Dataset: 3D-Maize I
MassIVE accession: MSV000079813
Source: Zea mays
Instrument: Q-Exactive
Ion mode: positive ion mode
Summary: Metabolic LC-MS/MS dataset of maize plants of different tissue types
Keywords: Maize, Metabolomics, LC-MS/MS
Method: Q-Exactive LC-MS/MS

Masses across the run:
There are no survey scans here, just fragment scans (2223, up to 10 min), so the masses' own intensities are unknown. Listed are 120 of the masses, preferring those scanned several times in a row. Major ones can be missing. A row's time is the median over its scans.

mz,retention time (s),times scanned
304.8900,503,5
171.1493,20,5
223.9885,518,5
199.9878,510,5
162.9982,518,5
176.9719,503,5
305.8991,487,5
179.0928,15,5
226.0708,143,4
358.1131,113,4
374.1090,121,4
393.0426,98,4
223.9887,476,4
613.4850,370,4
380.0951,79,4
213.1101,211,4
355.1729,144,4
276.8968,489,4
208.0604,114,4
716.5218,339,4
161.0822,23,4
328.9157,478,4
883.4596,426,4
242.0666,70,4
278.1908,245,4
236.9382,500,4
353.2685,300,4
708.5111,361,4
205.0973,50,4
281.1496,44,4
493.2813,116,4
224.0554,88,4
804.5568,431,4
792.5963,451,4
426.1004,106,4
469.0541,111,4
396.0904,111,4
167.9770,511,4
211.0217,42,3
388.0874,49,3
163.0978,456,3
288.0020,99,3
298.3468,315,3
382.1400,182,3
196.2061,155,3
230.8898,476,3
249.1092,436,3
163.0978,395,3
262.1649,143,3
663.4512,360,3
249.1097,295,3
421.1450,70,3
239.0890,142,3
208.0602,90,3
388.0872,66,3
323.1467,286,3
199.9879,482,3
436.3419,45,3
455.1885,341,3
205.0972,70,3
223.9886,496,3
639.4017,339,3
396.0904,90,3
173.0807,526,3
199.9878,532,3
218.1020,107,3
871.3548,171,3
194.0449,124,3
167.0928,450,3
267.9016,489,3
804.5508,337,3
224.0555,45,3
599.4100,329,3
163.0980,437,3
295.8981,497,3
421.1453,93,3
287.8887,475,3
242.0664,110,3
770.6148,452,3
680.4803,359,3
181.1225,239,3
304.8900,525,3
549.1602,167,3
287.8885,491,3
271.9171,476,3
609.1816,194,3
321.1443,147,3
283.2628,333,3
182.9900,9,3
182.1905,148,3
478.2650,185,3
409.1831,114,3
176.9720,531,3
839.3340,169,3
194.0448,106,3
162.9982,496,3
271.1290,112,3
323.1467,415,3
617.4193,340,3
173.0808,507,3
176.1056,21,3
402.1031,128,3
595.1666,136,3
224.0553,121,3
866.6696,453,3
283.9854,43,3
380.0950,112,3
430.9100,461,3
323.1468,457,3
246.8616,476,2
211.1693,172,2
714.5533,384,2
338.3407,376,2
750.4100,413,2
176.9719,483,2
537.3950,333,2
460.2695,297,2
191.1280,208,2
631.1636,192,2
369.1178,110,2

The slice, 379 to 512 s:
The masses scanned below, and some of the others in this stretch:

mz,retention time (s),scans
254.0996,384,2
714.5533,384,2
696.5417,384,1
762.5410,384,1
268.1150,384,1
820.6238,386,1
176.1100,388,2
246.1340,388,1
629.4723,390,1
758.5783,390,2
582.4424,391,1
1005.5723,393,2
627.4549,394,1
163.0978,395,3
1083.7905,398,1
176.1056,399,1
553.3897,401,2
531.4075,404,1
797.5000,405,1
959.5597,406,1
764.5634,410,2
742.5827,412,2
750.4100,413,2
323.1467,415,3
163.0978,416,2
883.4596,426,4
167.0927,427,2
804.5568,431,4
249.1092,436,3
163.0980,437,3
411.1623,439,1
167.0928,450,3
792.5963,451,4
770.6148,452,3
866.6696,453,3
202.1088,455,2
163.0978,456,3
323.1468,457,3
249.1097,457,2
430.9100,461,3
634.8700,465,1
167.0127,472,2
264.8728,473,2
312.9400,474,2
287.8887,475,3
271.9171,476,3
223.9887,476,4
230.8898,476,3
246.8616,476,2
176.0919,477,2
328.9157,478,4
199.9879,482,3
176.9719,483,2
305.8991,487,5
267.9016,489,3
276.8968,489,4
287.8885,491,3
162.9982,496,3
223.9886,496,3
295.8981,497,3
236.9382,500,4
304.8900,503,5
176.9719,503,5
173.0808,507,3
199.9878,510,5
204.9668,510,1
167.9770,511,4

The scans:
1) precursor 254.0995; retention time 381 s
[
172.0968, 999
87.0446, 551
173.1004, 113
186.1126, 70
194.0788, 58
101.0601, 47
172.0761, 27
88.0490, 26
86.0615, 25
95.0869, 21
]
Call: Tentatively 2-[acetyl(2-acetyloxyethyl)amino]ethyl acetate, CC(=O)OCCN(CCOC(C)=O)C(C)=O (C10H17NO5, [M+Na]+). Estimated probability 0.65.
Candidates for C10H17NO5 [M+Na]+, with the chance of each:
2-[acetyl(2-acetyloxyethyl)amino]ethyl acetate, CC(=O)OCCN(CCOC(C)=O)C(C)=O, p=0.65
none of these, p=0.35
Peak assignments:
194.0788 C8H13NNaO3+ (C2H4O2 lost)
186.1126 C9H16NO3+ (CHNaO2 lost)
172.0968 C8H14NO3+ (C2H3NaO2 lost)
101.0601 C5H9O2+
87.0446 C4H7O2+

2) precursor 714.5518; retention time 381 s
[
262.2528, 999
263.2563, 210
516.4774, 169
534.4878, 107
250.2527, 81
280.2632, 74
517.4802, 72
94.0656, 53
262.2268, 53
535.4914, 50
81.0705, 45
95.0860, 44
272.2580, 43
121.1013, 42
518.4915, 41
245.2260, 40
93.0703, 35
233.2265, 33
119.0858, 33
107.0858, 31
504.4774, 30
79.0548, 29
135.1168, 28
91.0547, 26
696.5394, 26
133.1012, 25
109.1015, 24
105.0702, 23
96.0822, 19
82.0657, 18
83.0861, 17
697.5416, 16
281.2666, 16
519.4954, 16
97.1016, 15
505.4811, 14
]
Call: Tentatively the lipid HexCer 34:2;O3 (C40H75NO9, [M+H]+). Estimated probability 0.52.
Peak assignments:
534.4878 C34H64NO3+
516.4774 C34H62NO2+
280.2632 C18H34NO+
272.2580 C16H34NO2+
262.2528 C18H32N+
250.2527 C17H32N+
121.1013 C9H13+
95.0860 C7H11+
94.0656 C6H8N+
81.0705 C6H9+

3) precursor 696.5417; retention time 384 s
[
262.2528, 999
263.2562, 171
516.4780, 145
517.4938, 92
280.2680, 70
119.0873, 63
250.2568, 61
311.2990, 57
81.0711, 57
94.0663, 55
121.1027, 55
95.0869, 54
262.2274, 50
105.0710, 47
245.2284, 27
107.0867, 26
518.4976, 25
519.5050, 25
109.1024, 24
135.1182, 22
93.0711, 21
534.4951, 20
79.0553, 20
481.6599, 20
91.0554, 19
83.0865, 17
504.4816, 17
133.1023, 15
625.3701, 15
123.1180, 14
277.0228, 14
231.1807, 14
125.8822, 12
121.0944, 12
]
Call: Elutes with scan 2, and the two masses fit one molecule, C40H75NO9, as [M+H]+ there and [M+H-H2O]+ here. From this scan alone: Tentatively the lipid HexCer 34:3;O2 (C40H73NO8, [M+H]+). A better scan would help confirm this. Estimated probability 0.52.
Peak assignments:
516.4780 C34H62NO2+
262.2528 C18H32N+
105.0710 C8H9+
94.0663 C6H8N+

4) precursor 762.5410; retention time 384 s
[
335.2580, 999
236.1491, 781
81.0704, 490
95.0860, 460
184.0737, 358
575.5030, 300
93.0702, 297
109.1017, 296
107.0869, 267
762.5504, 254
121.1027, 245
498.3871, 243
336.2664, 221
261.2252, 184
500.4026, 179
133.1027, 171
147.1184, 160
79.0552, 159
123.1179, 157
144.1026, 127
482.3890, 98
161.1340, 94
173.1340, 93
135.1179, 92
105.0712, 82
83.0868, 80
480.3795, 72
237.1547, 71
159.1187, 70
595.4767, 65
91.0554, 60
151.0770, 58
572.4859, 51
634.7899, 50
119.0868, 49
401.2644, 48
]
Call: Low-mass fragments fit 144.1026 C7H14NO2+, 135.1179 C10H15+, 123.1179 C9H15+, 109.1017 C8H13+, 95.0860 C7H11+, 93.0702 C7H9+, 81.0704 C6H9+, 79.0552 C6H7+.

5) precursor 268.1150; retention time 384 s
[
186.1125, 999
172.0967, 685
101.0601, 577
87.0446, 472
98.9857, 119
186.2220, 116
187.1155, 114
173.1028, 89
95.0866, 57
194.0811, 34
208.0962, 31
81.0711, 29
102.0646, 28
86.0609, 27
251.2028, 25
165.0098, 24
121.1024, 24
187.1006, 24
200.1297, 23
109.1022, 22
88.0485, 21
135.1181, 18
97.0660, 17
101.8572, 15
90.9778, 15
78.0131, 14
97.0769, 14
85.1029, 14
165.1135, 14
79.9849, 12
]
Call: Likely formula C11H19NO5 ([M+Na]+, ion C11H19NNaO5+). This ion alone may not settle the call. Estimated probability 0.84.
Peak assignments:
186.1125 C9H16NO3+ (C2H3NaO2 lost)
172.0967 C8H14NO3+ (C3H5NaO2 lost)
101.0601 C5H9O2+
95.0866 C7H11+
87.0446 C4H7O2+

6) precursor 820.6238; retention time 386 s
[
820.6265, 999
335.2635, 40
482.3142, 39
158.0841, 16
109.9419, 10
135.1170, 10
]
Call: Best ion formula, uncertain: C48H87NO7P+. A better scan would help confirm this.

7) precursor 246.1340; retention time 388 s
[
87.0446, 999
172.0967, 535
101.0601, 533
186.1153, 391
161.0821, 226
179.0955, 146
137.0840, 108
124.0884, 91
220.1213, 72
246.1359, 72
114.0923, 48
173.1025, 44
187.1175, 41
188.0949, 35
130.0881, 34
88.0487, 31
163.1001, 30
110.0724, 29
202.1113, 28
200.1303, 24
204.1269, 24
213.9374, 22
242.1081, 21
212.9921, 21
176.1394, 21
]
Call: Likely formula C11H19NO5 ([M+H]+, ion C11H20NO5+). Estimated probability 0.89.
Candidates for C11H19NO5 [M+H]+, with the chance of each:
CCC(=O)OCCN(CCOC(C)=O)C(C)=O (in silico), p=0.14
CCC(=O)N(CCOC(C)=O)CCOC(C)=O (in silico), p=0.05
none of these, p=0.81
Peak assignments:
246.1359 precursor
179.0955 C10H13NO2+•
172.0967 C8H14NO3+ (C3H6O2 lost)
161.0821 C7H13O4+ (C4H7NO lost)
137.0840 C8H11NO+•
114.0923 C6H12NO+
101.0601 C5H9O2+
87.0446 C4H7O2+

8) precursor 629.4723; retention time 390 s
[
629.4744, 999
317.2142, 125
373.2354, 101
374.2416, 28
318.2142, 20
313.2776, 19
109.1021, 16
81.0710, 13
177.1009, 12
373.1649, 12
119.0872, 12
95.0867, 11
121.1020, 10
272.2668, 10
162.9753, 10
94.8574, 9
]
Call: Best ion formula, uncertain: C37H66NaO6+. A better scan would help confirm this.

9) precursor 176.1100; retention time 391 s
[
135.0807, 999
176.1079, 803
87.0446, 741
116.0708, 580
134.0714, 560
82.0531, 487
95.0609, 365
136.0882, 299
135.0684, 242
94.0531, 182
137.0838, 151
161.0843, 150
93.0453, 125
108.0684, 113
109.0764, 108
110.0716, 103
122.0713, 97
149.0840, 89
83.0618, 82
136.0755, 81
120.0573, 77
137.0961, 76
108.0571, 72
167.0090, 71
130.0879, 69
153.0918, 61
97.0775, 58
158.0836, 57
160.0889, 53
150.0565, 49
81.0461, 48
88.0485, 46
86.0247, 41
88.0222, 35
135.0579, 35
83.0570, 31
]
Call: Best ion formula, uncertain: C11H14NO+.

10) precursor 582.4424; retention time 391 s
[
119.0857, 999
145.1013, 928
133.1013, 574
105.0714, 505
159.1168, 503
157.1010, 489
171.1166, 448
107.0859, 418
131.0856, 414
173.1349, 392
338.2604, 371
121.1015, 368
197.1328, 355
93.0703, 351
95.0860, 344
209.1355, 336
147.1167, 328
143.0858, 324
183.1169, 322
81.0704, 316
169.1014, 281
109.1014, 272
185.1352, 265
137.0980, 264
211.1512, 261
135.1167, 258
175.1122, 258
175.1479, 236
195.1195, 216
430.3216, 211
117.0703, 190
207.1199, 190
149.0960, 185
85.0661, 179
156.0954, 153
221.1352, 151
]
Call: Low-mass fragments fit 171.1166 C13H15+, 169.1014 C13H13+, 159.1168 C12H15+, 157.1010 C12H13+, 147.1167 C11H15+, 145.1013 C11H13+, 143.0858 C11H11+, 135.1167 C10H15+, 133.1013 C10H13+, 131.0856 C10H11+, 121.1015 C9H13+, 119.0857 C9H11+, 117.0703 C9H9+, 109.1014 C8H13+, 107.0859 C8H11+, 95.0860 C7H11+, 93.0703 C7H9+, 81.0704 C6H9+.

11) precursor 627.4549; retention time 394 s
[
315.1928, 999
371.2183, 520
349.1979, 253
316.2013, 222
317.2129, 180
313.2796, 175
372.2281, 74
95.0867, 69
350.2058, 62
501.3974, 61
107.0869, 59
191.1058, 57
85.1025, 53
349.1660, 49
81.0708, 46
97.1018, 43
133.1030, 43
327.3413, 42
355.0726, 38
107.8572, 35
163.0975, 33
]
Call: Best ion formula, uncertain: C37H64NaO6+.
Peak assignments:
501.3974 C32H53O4+
371.2183 C21H32NaO4+
349.1979 C18H30NaO5+
317.2129 C20H29O3+
316.2013 C18H29NaO3+•
315.1928 C18H28NaO3+
191.1058 C10H16NaO2+
97.1018 C7H13+
95.0867 C7H11+
81.0708 C6H9+

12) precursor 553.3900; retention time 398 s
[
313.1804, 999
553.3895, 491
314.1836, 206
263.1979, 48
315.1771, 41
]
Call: Likely formula C30H58O5S ([M+Na]+, ion C30H58NaO5S+). Estimated probability 0.71.
Candidates for C30H58O5S [M+Na]+, with the chance of each:
Didodecyl 3,3'-sulphinylbispropionate, CCCCCCCCCCCCOC(=O)CC[S+]([O-])CCC(=O)OCCCCCCCCCCCC, p=0.37
none of these, p=0.63
Peak assignments:
553.3895 precursor
313.1804 C15H30NaO3S+
263.1979 C15H28NaO2+

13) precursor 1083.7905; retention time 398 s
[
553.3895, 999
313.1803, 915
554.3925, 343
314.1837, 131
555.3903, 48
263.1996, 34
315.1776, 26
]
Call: Appears at about the same time as scan 12, and the two masses fit one molecule, C30H58O5S, as [M+Na]+ there and [2M+Na]+ here. The ion is then C60H116NaO10S2+.

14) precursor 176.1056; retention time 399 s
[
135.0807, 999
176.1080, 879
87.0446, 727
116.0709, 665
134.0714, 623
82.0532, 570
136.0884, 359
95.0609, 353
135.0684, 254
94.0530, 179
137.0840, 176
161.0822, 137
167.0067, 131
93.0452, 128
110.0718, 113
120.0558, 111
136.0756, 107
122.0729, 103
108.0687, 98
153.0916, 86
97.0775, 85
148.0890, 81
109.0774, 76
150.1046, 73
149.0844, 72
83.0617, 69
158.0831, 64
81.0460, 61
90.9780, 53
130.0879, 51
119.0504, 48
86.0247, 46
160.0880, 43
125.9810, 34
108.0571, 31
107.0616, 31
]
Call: Best ion formula, uncertain: C11H14NO+.

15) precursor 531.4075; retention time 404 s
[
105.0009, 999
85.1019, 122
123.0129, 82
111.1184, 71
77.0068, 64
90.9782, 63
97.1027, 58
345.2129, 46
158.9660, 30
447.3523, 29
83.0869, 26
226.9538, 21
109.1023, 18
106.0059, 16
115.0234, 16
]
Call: Elutes with scan 12, and the two masses fit one molecule, C30H58O5S, as [M+Na]+ there and [M+H]+ here. So this ion is probably C30H59O5S+.
Candidates for C30H58O5S [M+H]+, with the chance of each:
Didodecyl 3,3'-sulphinylbispropionate, CCCCCCCCCCCCOC(=O)CC[S+]([O-])CCC(=O)OCCCCCCCCCCCC, p=0.18
CCCCCCCCCCCCOC(=O)CCSCC(O)C(=O)OCCCCCCCCCCCC, p=0.06
CCCCCCCCCCCCOC(=O)CCSCCC(=O)OCCCCCCCCCCCCO (in silico), p=0.05
CCCCCCCCCCCCOC(=O)CCSCCC(=O)OCCCCCCC(O)CCCCC, p=0.05
none of these, p=0.66
Peak assignments:
105.0009 C3H5O2S+
85.1019 C6H13+

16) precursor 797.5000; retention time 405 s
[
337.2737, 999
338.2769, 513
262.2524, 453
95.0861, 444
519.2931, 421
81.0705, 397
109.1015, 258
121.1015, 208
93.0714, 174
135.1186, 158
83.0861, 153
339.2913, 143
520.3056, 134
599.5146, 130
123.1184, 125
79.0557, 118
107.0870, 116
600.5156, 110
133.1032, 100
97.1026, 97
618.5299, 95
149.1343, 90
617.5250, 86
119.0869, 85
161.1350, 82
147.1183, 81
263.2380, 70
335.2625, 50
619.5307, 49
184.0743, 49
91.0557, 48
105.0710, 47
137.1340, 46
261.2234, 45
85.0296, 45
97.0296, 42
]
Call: Low-mass fragments fit 121.1015 C9H13+, 109.1015 C8H13+, 95.0861 C7H11+, 83.0861 C6H11+, 81.0705 C6H9+.

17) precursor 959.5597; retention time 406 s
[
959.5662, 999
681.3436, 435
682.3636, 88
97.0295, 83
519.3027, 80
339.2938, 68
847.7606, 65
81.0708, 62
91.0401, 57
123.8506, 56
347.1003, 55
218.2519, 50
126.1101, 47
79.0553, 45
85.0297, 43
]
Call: Low-mass fragments fit 97.0295 C5H5O2+, 81.0708 C6H9+.

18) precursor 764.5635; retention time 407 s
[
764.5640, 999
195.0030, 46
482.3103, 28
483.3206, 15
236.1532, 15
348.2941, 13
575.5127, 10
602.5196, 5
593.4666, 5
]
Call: Best ion formula, uncertain: C42H79NNaO9+. A better scan would help confirm this. Estimated probability 0.80.
Peak assignments:
764.5640 precursor
483.3206 C26H45NO7+•

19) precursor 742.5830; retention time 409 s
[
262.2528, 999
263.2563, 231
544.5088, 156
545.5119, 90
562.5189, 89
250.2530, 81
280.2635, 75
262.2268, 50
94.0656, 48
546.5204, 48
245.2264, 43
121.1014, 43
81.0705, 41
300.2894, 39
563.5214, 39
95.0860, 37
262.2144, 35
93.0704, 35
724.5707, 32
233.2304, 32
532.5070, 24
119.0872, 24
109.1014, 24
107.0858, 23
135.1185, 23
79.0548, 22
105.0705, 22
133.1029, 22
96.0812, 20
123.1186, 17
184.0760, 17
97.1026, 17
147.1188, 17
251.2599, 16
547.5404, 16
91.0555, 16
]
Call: [M+H]+ of HexCer 36:2;O3, C42H79NO9. Estimated probability 0.97.
Peak assignments:
562.5189 C36H68NO3+
545.5119 C40H65+
544.5088 C36H66NO2+
280.2635 C18H34NO+
262.2528 C18H32N+
250.2530 C17H32N+
245.2264 C18H29+
121.1014 C9H13+
94.0656 C6H8N+
81.0705 C6H9+

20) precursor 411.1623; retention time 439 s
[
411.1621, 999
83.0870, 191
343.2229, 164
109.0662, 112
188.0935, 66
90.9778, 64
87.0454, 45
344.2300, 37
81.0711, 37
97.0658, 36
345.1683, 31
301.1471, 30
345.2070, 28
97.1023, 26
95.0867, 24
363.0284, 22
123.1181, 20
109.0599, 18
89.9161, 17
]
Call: Low-mass fragments fit 97.1023 C7H13+, 97.0658 C6H9O+.

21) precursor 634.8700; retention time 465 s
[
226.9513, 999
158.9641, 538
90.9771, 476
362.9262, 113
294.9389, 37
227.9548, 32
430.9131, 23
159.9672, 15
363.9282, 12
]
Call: Reads as inorganic or metal-containing ion. Estimated probability 0.80.

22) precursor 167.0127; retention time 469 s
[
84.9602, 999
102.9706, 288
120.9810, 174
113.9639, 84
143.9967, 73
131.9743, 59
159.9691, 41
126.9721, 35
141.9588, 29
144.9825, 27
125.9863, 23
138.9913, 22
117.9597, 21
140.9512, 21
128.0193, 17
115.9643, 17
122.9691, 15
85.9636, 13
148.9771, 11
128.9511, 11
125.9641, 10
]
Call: Reads as inorganic or metal-containing ion. Estimated probability 0.80.

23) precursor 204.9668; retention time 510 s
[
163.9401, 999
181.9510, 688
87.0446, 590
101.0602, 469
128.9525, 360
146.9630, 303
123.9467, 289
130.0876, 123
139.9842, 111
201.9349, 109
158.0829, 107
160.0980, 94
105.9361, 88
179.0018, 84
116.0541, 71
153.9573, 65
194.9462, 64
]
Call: Reads as inorganic or metal-containing ion. Estimated probability 0.80.

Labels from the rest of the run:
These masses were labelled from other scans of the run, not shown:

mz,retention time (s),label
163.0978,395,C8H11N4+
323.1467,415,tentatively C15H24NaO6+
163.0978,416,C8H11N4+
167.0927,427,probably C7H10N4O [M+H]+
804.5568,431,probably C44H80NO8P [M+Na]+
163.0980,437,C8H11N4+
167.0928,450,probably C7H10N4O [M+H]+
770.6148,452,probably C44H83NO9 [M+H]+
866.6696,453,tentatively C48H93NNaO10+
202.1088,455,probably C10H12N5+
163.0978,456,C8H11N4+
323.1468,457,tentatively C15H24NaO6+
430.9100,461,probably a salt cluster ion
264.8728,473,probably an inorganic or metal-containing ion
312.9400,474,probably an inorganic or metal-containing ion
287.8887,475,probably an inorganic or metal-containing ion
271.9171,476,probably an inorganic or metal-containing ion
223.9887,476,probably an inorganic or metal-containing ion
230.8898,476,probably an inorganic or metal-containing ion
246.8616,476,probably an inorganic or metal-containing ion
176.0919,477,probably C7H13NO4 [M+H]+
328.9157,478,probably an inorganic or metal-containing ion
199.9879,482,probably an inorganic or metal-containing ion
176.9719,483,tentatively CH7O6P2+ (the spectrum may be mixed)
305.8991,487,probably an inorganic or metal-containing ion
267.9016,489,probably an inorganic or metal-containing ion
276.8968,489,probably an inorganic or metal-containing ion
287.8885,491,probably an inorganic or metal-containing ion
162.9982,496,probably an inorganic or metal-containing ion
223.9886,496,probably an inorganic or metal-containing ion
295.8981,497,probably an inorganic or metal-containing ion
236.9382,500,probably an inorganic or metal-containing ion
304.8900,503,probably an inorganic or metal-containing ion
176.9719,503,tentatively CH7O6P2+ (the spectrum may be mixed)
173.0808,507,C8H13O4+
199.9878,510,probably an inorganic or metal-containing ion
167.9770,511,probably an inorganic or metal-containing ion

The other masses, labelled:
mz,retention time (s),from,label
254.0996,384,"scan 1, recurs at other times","tentatively 2-[acetyl(2-acetyloxyethyl)amino]ethyl acetate, C10H17NO5 [M+Na]+, usually a lab contaminant (perhaps background, or a peak's tail)"
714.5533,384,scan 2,"tentatively HexCer 34:2;O3, C40H75NO9 [M+H]+"
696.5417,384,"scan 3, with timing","tentatively HexCer 34:3;O2, C40H73NO8 [M+H]+, though it may just be [M+H-H2O]+ of the molecule that gives 714.5533 (tentatively HexCer 34:2;O3)"
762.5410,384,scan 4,not assigned
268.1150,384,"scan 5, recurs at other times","probably C11H19NO5 [M+Na]+ (perhaps background, or a peak's tail)"
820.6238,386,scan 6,tentatively C48H87NO7P+
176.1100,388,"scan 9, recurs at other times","tentatively C11H14NO+ (perhaps background, or a peak's tail)"
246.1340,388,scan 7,probably C11H19NO5 [M+H]+
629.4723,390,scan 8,tentatively C37H66NaO6+
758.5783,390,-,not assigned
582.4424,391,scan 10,not assigned
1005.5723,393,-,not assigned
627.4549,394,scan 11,tentatively C37H64NaO6+
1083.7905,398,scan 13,tentatively C60H116NaO10S2+ (the spectrum may be mixed)
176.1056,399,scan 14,tentatively C11H14NO+
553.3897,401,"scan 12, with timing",probably [M+Na]+ of the molecule that gives 531.4075 (C30H58O5S)
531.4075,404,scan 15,probably C30H58O5S [M+H]+
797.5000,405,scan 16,not assigned
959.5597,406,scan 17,not assigned
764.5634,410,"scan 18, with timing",probably [M+Na]+ of the molecule that gives 742.5827 (HexCer 36:2;O3)
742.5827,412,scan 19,"HexCer 36:2;O3, C42H79NO9 [M+H]+"
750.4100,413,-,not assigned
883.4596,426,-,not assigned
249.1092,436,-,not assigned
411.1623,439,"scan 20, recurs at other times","not assigned (perhaps background, or a peak's tail)"
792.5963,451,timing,probably [M+Na]+ of the molecule that gives 770.6148 (C44H83NO9)
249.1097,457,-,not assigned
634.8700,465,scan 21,probably an inorganic or metal-containing ion
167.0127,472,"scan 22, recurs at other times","probably an inorganic or metal-containing ion (perhaps background, or a peak's tail)"
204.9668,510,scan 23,probably an inorganic or metal-containing ion

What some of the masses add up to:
- At 404 s, 2 masses probably come from one molecule, C30H58O5S: 531.4075 [M+H]+ and 553.3897 [M+Na]+.
- At 412 s, 2 masses probably come from one molecule, HexCer 36:2;O3 (C42H79NO9): 742.5827 [M+H]+ and 764.5634 [M+Na]+.
- At 452 s, 2 masses probably come from one molecule, C44H83NO9: 770.6148 [M+H]+ and 792.5963 [M+Na]+.